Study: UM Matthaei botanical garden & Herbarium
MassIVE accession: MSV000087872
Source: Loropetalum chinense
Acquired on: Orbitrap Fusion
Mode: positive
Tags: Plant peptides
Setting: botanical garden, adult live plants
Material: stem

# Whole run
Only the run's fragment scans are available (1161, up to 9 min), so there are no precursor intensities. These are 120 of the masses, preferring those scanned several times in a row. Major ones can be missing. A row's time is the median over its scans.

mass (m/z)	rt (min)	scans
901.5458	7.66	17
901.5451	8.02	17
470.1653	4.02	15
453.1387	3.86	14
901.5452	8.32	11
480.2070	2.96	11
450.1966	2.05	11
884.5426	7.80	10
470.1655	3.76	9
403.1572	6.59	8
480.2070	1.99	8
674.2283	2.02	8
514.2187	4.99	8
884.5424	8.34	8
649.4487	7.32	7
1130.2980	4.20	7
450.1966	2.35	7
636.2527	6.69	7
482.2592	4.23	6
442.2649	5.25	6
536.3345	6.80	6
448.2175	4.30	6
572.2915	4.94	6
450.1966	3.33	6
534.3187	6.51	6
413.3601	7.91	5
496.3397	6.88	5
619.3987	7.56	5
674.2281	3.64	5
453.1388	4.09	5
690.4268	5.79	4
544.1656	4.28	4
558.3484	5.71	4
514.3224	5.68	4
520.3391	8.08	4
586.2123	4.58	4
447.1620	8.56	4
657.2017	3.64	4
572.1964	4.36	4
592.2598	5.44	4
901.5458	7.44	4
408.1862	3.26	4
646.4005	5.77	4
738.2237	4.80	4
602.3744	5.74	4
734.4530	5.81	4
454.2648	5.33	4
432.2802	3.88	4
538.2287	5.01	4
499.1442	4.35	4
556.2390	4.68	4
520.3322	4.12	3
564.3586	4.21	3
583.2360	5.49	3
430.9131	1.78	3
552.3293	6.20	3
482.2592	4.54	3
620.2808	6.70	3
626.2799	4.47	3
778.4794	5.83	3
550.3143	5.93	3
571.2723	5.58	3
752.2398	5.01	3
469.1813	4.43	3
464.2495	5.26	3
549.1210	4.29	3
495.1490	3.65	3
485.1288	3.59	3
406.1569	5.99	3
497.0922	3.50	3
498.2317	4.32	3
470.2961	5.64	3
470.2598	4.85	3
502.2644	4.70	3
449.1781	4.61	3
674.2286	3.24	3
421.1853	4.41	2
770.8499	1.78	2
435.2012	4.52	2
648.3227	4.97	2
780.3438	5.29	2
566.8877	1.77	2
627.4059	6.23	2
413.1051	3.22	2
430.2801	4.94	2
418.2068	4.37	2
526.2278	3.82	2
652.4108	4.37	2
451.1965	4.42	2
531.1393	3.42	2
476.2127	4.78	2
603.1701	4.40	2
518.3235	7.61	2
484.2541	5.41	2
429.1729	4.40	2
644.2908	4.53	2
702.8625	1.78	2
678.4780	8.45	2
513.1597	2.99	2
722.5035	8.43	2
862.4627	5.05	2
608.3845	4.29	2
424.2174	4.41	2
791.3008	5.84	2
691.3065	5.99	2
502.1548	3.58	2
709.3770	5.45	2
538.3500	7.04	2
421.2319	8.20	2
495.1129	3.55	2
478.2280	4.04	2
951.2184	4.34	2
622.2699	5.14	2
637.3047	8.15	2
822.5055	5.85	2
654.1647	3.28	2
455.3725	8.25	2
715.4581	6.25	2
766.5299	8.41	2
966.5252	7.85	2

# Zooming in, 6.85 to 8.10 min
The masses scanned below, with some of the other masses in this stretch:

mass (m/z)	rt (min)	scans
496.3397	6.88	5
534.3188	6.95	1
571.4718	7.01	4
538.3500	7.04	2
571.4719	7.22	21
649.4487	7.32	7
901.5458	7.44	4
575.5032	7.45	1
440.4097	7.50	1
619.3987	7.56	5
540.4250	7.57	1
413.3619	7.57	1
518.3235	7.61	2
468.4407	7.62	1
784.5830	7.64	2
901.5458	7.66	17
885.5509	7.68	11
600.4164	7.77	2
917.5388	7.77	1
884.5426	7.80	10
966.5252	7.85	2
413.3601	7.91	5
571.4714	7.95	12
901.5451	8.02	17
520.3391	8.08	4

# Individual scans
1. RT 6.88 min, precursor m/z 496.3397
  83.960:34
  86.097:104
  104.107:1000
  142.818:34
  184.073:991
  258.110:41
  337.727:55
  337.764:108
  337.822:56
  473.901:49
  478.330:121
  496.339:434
lysophosphatidylcholine; LPC 16:0; C24H50NO7P; [M+H]+.
Annotated peaks:
  86.097 C5H12N+
  104.107 C5H14NO+
  184.073 C5H15NO4P+
  258.110 C8H21NO6P+
  478.330 C24H49NO6P+ loss of H2O
  496.339 C24H51NO7P+ (precursor)

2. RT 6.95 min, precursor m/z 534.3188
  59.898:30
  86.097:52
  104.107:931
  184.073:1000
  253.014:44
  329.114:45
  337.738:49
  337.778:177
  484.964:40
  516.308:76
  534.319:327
Probably PC 18:2, C26H48NO8P, as [M+H]+. Confidence 0.87.
Annotated peaks:
  86.097 C5H12N+
  104.107 C5H14NO+
  184.073 C5H15NO4P+
  516.308 C26H47NO7P+ loss of H2O
  534.319 C26H49NO8P+ (precursor)

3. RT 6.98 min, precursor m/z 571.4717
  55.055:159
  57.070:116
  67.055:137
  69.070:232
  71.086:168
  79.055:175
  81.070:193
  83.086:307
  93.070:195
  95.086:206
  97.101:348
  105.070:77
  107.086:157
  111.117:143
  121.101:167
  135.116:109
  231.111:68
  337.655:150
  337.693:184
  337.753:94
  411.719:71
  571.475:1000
Ion formula probably C37H63O4+.
Annotated peaks:
  55.055 C4H7+
  57.070 C4H9+
  67.055 C5H7+
  69.070 C5H9+
  71.086 C5H11+
  79.055 C6H7+
  81.070 C6H9+
  83.086 C6H11+
  93.070 C7H9+
  95.086 C7H11+
  97.101 C7H13+
  105.070 C8H9+
  107.086 C8H11+
  111.117 C8H15+
  121.101 C9H13+
  135.116 C10H15+
  571.475 C37H63O4+ (precursor)

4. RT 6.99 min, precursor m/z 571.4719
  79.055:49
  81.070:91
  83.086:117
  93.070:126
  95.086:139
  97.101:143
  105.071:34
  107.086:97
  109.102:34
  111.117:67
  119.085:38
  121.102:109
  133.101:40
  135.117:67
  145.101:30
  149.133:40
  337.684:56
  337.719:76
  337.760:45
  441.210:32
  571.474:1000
Ion formula probably C37H63O4+.
Annotated peaks:
  79.055 C6H7+
  81.070 C6H9+
  83.086 C6H11+
  93.070 C7H9+
  95.086 C7H11+
  97.101 C7H13+
  105.071 C8H9+
  107.086 C8H11+
  109.102 C8H13+
  111.117 C8H15+
  119.085 C9H11+
  121.102 C9H13+
  133.101 C10H13+
  135.117 C10H15+
  145.101 C11H13+
  149.133 C11H17+
  571.474 C37H63O4+ (precursor)

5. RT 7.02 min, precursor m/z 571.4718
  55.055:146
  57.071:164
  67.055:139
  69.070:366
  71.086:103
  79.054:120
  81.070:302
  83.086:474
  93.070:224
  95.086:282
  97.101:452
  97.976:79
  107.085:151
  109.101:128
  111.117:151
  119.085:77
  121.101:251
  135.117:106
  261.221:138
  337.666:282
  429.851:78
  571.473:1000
Ion formula probably C37H63O4+.
Annotated peaks:
  55.055 C4H7+
  57.071 C4H9+
  67.055 C5H7+
  69.070 C5H9+
  71.086 C5H11+
  79.054 C6H7+
  81.070 C6H9+
  83.086 C6H11+
  93.070 C7H9+
  95.086 C7H11+
  97.101 C7H13+
  107.085 C8H11+
  109.101 C8H13+
  111.117 C8H15+
  119.085 C9H11+
  121.101 C9H13+
  135.117 C10H15+
  261.221 C18H29O+
  571.473 C37H63O4+ (precursor)

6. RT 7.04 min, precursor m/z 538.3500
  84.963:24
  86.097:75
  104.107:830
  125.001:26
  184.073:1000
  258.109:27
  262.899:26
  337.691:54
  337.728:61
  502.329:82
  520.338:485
Probably LPC 18:1;O, C26H52NO8P, as [M+H]+. Confidence 0.90.
Annotated peaks:
  86.097 C5H12N+
  104.107 C5H14NO+
  184.073 C5H15NO4P+
  502.329 C26H49NO6P+ loss of 2 H2O
  520.338 C26H51NO7P+ loss of H2O

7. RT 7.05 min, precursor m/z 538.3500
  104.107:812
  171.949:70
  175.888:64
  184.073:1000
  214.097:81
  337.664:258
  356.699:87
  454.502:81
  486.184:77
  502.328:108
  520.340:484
Probably LPC 18:1;O, C26H52NO8P, as [M+H]+. Confidence 0.86.
Annotated peaks:
  104.107 C5H14NO+
  184.073 C5H15NO4P+
  502.328 C26H49NO6P+ loss of 2 H2O
  520.340 C26H51NO7P+ loss of H2O

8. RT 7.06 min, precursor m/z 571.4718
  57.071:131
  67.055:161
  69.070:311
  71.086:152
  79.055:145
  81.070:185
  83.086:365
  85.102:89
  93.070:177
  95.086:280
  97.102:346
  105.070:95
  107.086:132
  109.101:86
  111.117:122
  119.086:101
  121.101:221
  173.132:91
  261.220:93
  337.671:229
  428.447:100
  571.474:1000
Ion formula probably C37H63O4+.
Annotated peaks:
  57.071 C4H9+
  67.055 C5H7+
  69.070 C5H9+
  71.086 C5H11+
  79.055 C6H7+
  81.070 C6H9+
  83.086 C6H11+
  85.102 C6H13+
  93.070 C7H9+
  95.086 C7H11+
  97.102 C7H13+
  105.070 C8H9+
  107.086 C8H11+
  109.101 C8H13+
  111.117 C8H15+
  119.086 C9H11+
  121.101 C9H13+
  173.132 C13H17+
  571.474 C37H63O4+ (precursor)

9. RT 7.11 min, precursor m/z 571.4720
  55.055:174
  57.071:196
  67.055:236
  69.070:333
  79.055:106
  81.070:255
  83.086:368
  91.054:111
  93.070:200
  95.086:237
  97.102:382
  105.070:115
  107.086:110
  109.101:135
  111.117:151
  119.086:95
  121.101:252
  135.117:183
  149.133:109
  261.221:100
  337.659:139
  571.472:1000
Ion formula probably C37H63O4+.
Annotated peaks:
  55.055 C4H7+
  57.071 C4H9+
  67.055 C5H7+
  69.070 C5H9+
  79.055 C6H7+
  81.070 C6H9+
  83.086 C6H11+
  91.054 C7H7+
  93.070 C7H9+
  95.086 C7H11+
  97.102 C7H13+
  105.070 C8H9+
  107.086 C8H11+
  109.101 C8H13+
  111.117 C8H15+
  119.086 C9H11+
  121.101 C9H13+
  135.117 C10H15+
  149.133 C11H17+
  261.221 C18H29O+
  571.472 C37H63O4+ (precursor)

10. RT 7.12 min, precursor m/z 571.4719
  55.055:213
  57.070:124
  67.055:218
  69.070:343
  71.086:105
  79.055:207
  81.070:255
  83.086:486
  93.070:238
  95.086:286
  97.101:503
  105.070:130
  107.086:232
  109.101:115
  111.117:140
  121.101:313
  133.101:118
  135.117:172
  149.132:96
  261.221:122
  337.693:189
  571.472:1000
Ion formula probably C37H63O4+.
Annotated peaks:
  55.055 C4H7+
  57.070 C4H9+
  67.055 C5H7+
  69.070 C5H9+
  71.086 C5H11+
  79.055 C6H7+
  81.070 C6H9+
  83.086 C6H11+
  93.070 C7H9+
  95.086 C7H11+
  97.101 C7H13+
  105.070 C8H9+
  107.086 C8H11+
  109.101 C8H13+
  111.117 C8H15+
  121.101 C9H13+
  133.101 C10H13+
  135.117 C10H15+
  149.132 C11H17+
  261.221 C18H29O+
  571.472 C37H63O4+ (precursor)

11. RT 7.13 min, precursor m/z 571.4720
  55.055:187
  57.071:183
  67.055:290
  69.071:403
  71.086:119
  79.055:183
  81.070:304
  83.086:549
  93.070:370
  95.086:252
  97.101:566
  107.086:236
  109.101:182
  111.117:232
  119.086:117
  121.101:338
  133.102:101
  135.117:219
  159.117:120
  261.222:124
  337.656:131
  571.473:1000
Ion formula probably C37H63O4+.
Annotated peaks:
  55.055 C4H7+
  57.071 C4H9+
  67.055 C5H7+
  69.071 C5H9+
  71.086 C5H11+
  79.055 C6H7+
  81.070 C6H9+
  83.086 C6H11+
  93.070 C7H9+
  95.086 C7H11+
  97.101 C7H13+
  107.086 C8H11+
  109.101 C8H13+
  111.117 C8H15+
  119.086 C9H11+
  121.101 C9H13+
  133.102 C10H13+
  135.117 C10H15+
  159.117 C12H15+
  261.222 C18H29O+
  571.473 C37H63O4+ (precursor)

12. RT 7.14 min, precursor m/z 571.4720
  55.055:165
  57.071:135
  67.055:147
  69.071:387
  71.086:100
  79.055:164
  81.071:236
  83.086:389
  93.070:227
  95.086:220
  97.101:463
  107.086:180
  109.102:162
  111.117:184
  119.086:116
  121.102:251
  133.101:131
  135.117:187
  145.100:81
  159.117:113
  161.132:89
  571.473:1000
Ion formula probably C37H63O4+.
Annotated peaks:
  55.055 C4H7+
  57.071 C4H9+
  67.055 C5H7+
  69.071 C5H9+
  71.086 C5H11+
  79.055 C6H7+
  81.071 C6H9+
  83.086 C6H11+
  93.070 C7H9+
  95.086 C7H11+
  97.101 C7H13+
  107.086 C8H11+
  109.102 C8H13+
  111.117 C8H15+
  119.086 C9H11+
  121.102 C9H13+
  133.101 C10H13+
  135.117 C10H15+
  145.100 C11H13+
  159.117 C12H15+
  161.132 C12H17+
  571.473 C37H63O4+ (precursor)

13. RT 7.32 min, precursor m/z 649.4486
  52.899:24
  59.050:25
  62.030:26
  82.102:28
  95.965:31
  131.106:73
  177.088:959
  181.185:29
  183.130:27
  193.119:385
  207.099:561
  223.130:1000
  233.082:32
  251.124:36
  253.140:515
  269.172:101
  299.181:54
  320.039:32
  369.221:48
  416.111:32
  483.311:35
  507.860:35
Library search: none. Formula: undetermined. Fragments with one fitting formula: 131.106 C7H15O2+.

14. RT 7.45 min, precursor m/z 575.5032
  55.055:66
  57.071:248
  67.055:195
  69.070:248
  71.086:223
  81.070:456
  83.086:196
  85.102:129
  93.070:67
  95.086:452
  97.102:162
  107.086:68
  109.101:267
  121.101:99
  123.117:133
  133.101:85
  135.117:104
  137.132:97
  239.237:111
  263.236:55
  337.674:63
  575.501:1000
Likely formula C37H68O5 ([M+H-H2O]+, ion C37H67O4+). Confidence 0.94. Likely class: Glycerolipids.
Annotated peaks:
  55.055 C4H7+
  57.071 C4H9+
  67.055 C5H7+
  69.070 C5H9+
  71.086 C5H11+
  81.070 C6H9+
  83.086 C6H11+
  85.102 C6H13+
  93.070 C7H9+
  95.086 C7H11+
  97.102 C7H13+
  107.086 C8H11+
  109.101 C8H13+
  121.101 C9H13+
  123.117 C9H15+
  133.101 C10H13+
  135.117 C10H15+
  137.132 C10H17+
  239.237 C16H31O+
  263.236 C18H31O+
  575.501 C37H67O4+ (precursor)

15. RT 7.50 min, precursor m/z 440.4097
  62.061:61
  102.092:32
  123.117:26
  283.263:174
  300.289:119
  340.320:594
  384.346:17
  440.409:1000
Likely formula C27H53NO3 ([M+H]+, ion C27H54NO3+). Confidence 0.97. Likely class: Fatty Acyls.
Annotated peaks:
  62.061 C2H8NO+
  102.092 C5H12NO+
  123.117 C9H15+
  283.263 C18H35O2+
  300.289 C18H38NO2+
  340.320 C21H42NO2+
  440.409 C27H54NO3+ (precursor)
Structure candidates for C27H53NO3 [M+H]+, most likely first:
  0.20 CCCCCCCCCCCCCCCC(=O)OCCN1C(C)(C)CC(O)CC1(C)C (in silico)
  0.80 none of these

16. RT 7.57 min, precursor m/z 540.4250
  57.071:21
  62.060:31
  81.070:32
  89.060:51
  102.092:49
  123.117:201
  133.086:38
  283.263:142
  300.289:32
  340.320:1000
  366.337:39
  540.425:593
Likely formula C31H57NO6 ([M+H]+, ion C31H58NO6+). Confidence 0.94.
Annotated peaks:
  102.092 C5H12NO+
  123.117 C9H15+
  283.263 C18H35O2+
  340.320 C21H42NO2+
  540.425 C31H58NO6+ (precursor)
Structure candidates for C31H57NO6 [M+H]+, most likely first:
  0.23 CCCCCCCCCCCCCCCC(=O)OCCN1C(C)(C)CC(OC(=O)CCC(=O)O)CC1(C)C (in silico)
  0.77 none of these

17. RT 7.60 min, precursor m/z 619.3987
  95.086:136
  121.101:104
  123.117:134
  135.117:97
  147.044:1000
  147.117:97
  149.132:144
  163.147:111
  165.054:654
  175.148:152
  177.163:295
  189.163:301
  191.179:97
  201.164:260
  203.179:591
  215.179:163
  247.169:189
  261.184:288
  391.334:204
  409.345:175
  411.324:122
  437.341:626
[M+H]+ of C39H54O6; a weak lead is 3-O-cis-Coumaroylmaslinic acid, CC1(C)CCC2(C(=O)O)CCC3(C)C(=CCC4C5(C)CC(O)C(OC(=O)C=Cc6ccc(O)cc6)C(C)(C)C5CCC43C)C2C1 or something close to it. Confidence 0.52. Likely class: Prenol lipids.
Annotated peaks:
  95.086 C7H11+
  121.101 C9H13+
  123.117 C9H15+
  135.117 C10H15+
  147.044 C9H7O2+
  147.117 C11H15+
  149.132 C11H17+
  163.147 C12H19+
  165.054 C9H9O3+
  175.148 C13H19+
  177.163 C13H21+
  189.163 C14H21+
  191.179 C14H23+
  201.164 C15H21+
  203.179 C15H23+
  215.179 C16H23+
  247.169 C16H23O2+
  261.184 C17H25O2+
  409.345 C29H45O+
  437.341 C30H45O2+
Structure candidates for C39H54O6 [M+H]+, most likely first:
  0.17 3-O-cis-Coumaroylmaslinic acid, CC1(C)CCC2(C(=O)O)CCC3(C)C(=CCC4C5(C)CC(O)C(OC(=O)C=Cc6ccc(O)cc6)C(C)(C)C5CCC43C)C2C1
  0.09 CC1CCC2(C(=O)O)CCC3(C)C(=CCC4C5(C)CC(O)C(OC(=O)C=Cc6ccc(O)cc6)C(C)(C)C5CCC43C)C2C1C
  0.74 none of these

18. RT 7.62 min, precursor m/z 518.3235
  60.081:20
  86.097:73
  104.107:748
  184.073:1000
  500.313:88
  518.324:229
Level 3: LPC 18:3 | C26H48NO7P | [M+H]+.
Annotated peaks:
  86.097 C5H12N+
  104.107 C5H14NO+
  184.073 C5H15NO4P+
  500.313 C26H47NO6P+ loss of H2O
  518.324 C26H49NO7P+ (precursor)

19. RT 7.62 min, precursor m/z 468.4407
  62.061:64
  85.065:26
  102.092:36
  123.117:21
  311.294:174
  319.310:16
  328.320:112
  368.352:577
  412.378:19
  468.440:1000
[M+H]+ of C29H57NO3; probably CCCCCCCCCCCCCCCCCC(=O)OCCN1C(C)(C)CC(O)CC1(C)C or a near isomer. Confidence 0.71. Likely class: Fatty Acyls.
Annotated peaks:
  62.061 C2H8NO+
  85.065 C5H9O+
  102.092 C5H12NO+
  311.294 C20H39O2+
  328.320 C20H42NO2+
  368.352 C23H46NO2+
  468.440 C29H58NO3+ (precursor)

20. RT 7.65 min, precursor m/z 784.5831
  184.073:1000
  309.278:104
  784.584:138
Lipid PC 36:3 (C44H82NO8P, [M+H]+); chains and positions are not fixed. Confidence 0.94.
Annotated peaks:
  184.073 C5H15NO4P+
  309.278 C20H37O2+
  784.584 C44H83NO8P+ (precursor)

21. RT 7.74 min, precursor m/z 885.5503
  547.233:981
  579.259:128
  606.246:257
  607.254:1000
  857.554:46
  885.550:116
[M+H]+ of C55H72N4O6; a weak lead is Pheophytin-b, C=Cc1c(C)c2cc3nc(c4c5[nH]c(cc6nc(cc1[nH]2)C(C=O)=C6CC)c(C)c5C(=O)C4C(=O)OC)C(CCC(=O)OCC=C(C)CCCC(C)CCCC(C)CCCC(C)C)C3C or something close to it. Confidence 0.67.
Annotated peaks:
  547.233 C33H31N4O4+
  579.259 C34H35N4O5+
  606.246 C35H34N4O6+•
  607.254 C35H35N4O6+
  885.550 C55H73N4O6+ (precursor)

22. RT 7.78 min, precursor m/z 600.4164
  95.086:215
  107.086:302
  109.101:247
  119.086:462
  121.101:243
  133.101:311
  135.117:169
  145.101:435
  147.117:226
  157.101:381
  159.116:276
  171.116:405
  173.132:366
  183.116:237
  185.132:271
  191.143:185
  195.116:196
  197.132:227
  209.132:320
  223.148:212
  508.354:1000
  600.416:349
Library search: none. Formula: undetermined. Fragments with one fitting formula: 171.116 C13H15+, 159.116 C12H15+, 157.101 C12H13+, 147.117 C11H15+, 145.101 C11H13+, 135.117 C10H15+, 133.101 C10H13+, 121.101 C9H13+, 119.086 C9H11+, 109.101 C8H13+, 107.086 C8H11+, 95.086 C7H11+.

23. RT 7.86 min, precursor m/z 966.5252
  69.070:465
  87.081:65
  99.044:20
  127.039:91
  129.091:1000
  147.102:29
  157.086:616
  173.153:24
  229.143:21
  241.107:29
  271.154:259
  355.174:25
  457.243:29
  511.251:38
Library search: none. Formula: undetermined. Fragments with one fitting formula: 157.086 C8H13O3+, 129.091 C7H13O2+, 127.039 C6H7O3+, 87.081 C5H11O+, 69.070 C5H9+.

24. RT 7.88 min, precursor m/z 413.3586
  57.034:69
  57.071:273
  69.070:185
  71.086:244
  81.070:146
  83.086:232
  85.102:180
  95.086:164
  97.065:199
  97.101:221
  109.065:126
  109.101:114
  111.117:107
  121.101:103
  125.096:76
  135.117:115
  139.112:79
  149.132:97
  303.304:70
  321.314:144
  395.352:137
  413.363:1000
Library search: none. Formula: undetermined. Fragments with one fitting formula: 149.132 C11H17+, 139.112 C9H15O+, 135.117 C10H15+, 125.096 C8H13O+, 121.101 C9H13+, 111.117 C8H15+, 109.101 C8H13+, 109.065 C7H9O+, 97.101 C7H13+, 97.065 C6H9O+, 95.086 C7H11+, 85.102 C6H13+, 83.086 C6H11+, 81.070 C6H9+, 71.086 C5H11+.

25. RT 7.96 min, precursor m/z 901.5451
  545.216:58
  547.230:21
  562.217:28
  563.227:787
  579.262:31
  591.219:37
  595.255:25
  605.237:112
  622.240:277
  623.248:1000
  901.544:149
[M+H]+ of C55H72N4O7; a weak lead is C=CC1=C(C)C2=NC1=CC1=NC(=C(CC)C1=CO)C=c1[nH]c3c(c1C)C(=O)C(O)(C(=O)OC)C=3C1=NC(=C2)C(C)C1CCC(=O)OCC=C(C)CCCC(C)CCCC(C)CCCC(C)C or something close to it. Confidence 0.51.
Annotated peaks:
  563.227 C33H31N4O5+
  623.248 C35H35N4O7+
  901.544 C55H73N4O7+ (precursor)

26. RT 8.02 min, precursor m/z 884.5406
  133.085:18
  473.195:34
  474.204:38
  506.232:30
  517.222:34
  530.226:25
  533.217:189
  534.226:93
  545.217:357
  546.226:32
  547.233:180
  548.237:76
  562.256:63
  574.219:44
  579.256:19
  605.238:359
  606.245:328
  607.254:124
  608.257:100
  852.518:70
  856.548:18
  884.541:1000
Ion formula probably C55H71N4O6+. The selected precursor is its M+1 isotope peak. Confidence 0.58.

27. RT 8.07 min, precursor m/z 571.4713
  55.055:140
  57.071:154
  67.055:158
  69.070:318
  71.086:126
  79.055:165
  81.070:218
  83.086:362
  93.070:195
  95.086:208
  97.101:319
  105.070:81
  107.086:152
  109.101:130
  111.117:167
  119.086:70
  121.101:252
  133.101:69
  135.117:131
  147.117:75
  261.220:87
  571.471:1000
Ion formula probably C37H63O4+.
Annotated peaks:
  55.055 C4H7+
  57.071 C4H9+
  67.055 C5H7+
  69.070 C5H9+
  71.086 C5H11+
  79.055 C6H7+
  81.070 C6H9+
  83.086 C6H11+
  93.070 C7H9+
  95.086 C7H11+
  97.101 C7H13+
  105.070 C8H9+
  107.086 C8H11+
  109.101 C8H13+
  111.117 C8H15+
  119.086 C9H11+
  121.101 C9H13+
  133.101 C10H13+
  135.117 C10H15+
  147.117 C11H15+
  261.220 C18H29O+
  571.471 C37H63O4+ (precursor)

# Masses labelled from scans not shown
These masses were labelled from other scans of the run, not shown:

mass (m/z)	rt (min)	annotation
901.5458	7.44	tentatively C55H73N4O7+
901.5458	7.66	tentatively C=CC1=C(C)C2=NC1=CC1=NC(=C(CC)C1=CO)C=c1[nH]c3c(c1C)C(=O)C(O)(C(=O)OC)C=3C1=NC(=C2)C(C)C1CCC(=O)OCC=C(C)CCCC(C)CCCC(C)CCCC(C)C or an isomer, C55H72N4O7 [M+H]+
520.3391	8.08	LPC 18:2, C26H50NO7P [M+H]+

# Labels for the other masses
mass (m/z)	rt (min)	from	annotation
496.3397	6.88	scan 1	LPC 16:0, C24H50NO7P [M+H]+
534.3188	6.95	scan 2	likely PC 18:2, C26H48NO8P [M+H]+
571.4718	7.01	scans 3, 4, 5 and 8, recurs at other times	tentatively C37H63O4+ (perhaps background, or a peak's tail)
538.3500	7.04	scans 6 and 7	likely LPC 18:1;O, C26H52NO8P [M+H]+
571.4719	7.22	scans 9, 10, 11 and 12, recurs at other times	tentatively C37H63O4+ (perhaps background, or a peak's tail)
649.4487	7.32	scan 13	no label
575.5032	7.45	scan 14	probably C37H68O5 [M+H-H2O]+
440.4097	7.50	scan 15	probably C27H53NO3 [M+H]+
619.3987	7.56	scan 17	tentatively 3-O-cis-Coumaroylmaslinic acid or an isomer, C39H54O6 [M+H]+
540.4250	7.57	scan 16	probably C31H57NO6 [M+H]+
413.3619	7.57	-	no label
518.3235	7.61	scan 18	LPC 18:3, C26H48NO7P [M+H]+
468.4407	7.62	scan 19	likely CCCCCCCCCCCCCCCCCC(=O)OCCN1C(C)(C)CC(O)CC1(C)C or an isomer, C29H57NO3 [M+H]+, usually a lab contaminant
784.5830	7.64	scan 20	PC 36:3, C44H82NO8P [M+H]+
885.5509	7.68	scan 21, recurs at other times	tentatively Pheophytin-b or an isomer, C55H72N4O6 [M+H]+ (perhaps background, or a peak's tail)
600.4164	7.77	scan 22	no label
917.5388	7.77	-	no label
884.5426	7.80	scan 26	perhaps an isotope peak of C55H71N4O6+
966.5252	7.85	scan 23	no label
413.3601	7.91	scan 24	no label
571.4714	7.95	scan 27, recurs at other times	tentatively C37H63O4+ (perhaps background, or a peak's tail)
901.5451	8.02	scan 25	tentatively C=CC1=C(C)C2=NC1=CC1=NC(=C(CC)C1=CO)C=c1[nH]c3c(c1C)C(=O)C(O)(C(=O)OC)C=3C1=NC(=C2)C(C)C1CCC(=O)OCC=C(C)CCCC(C)CCCC(C)CCCC(C)C or an isomer, C55H72N4O7 [M+H]+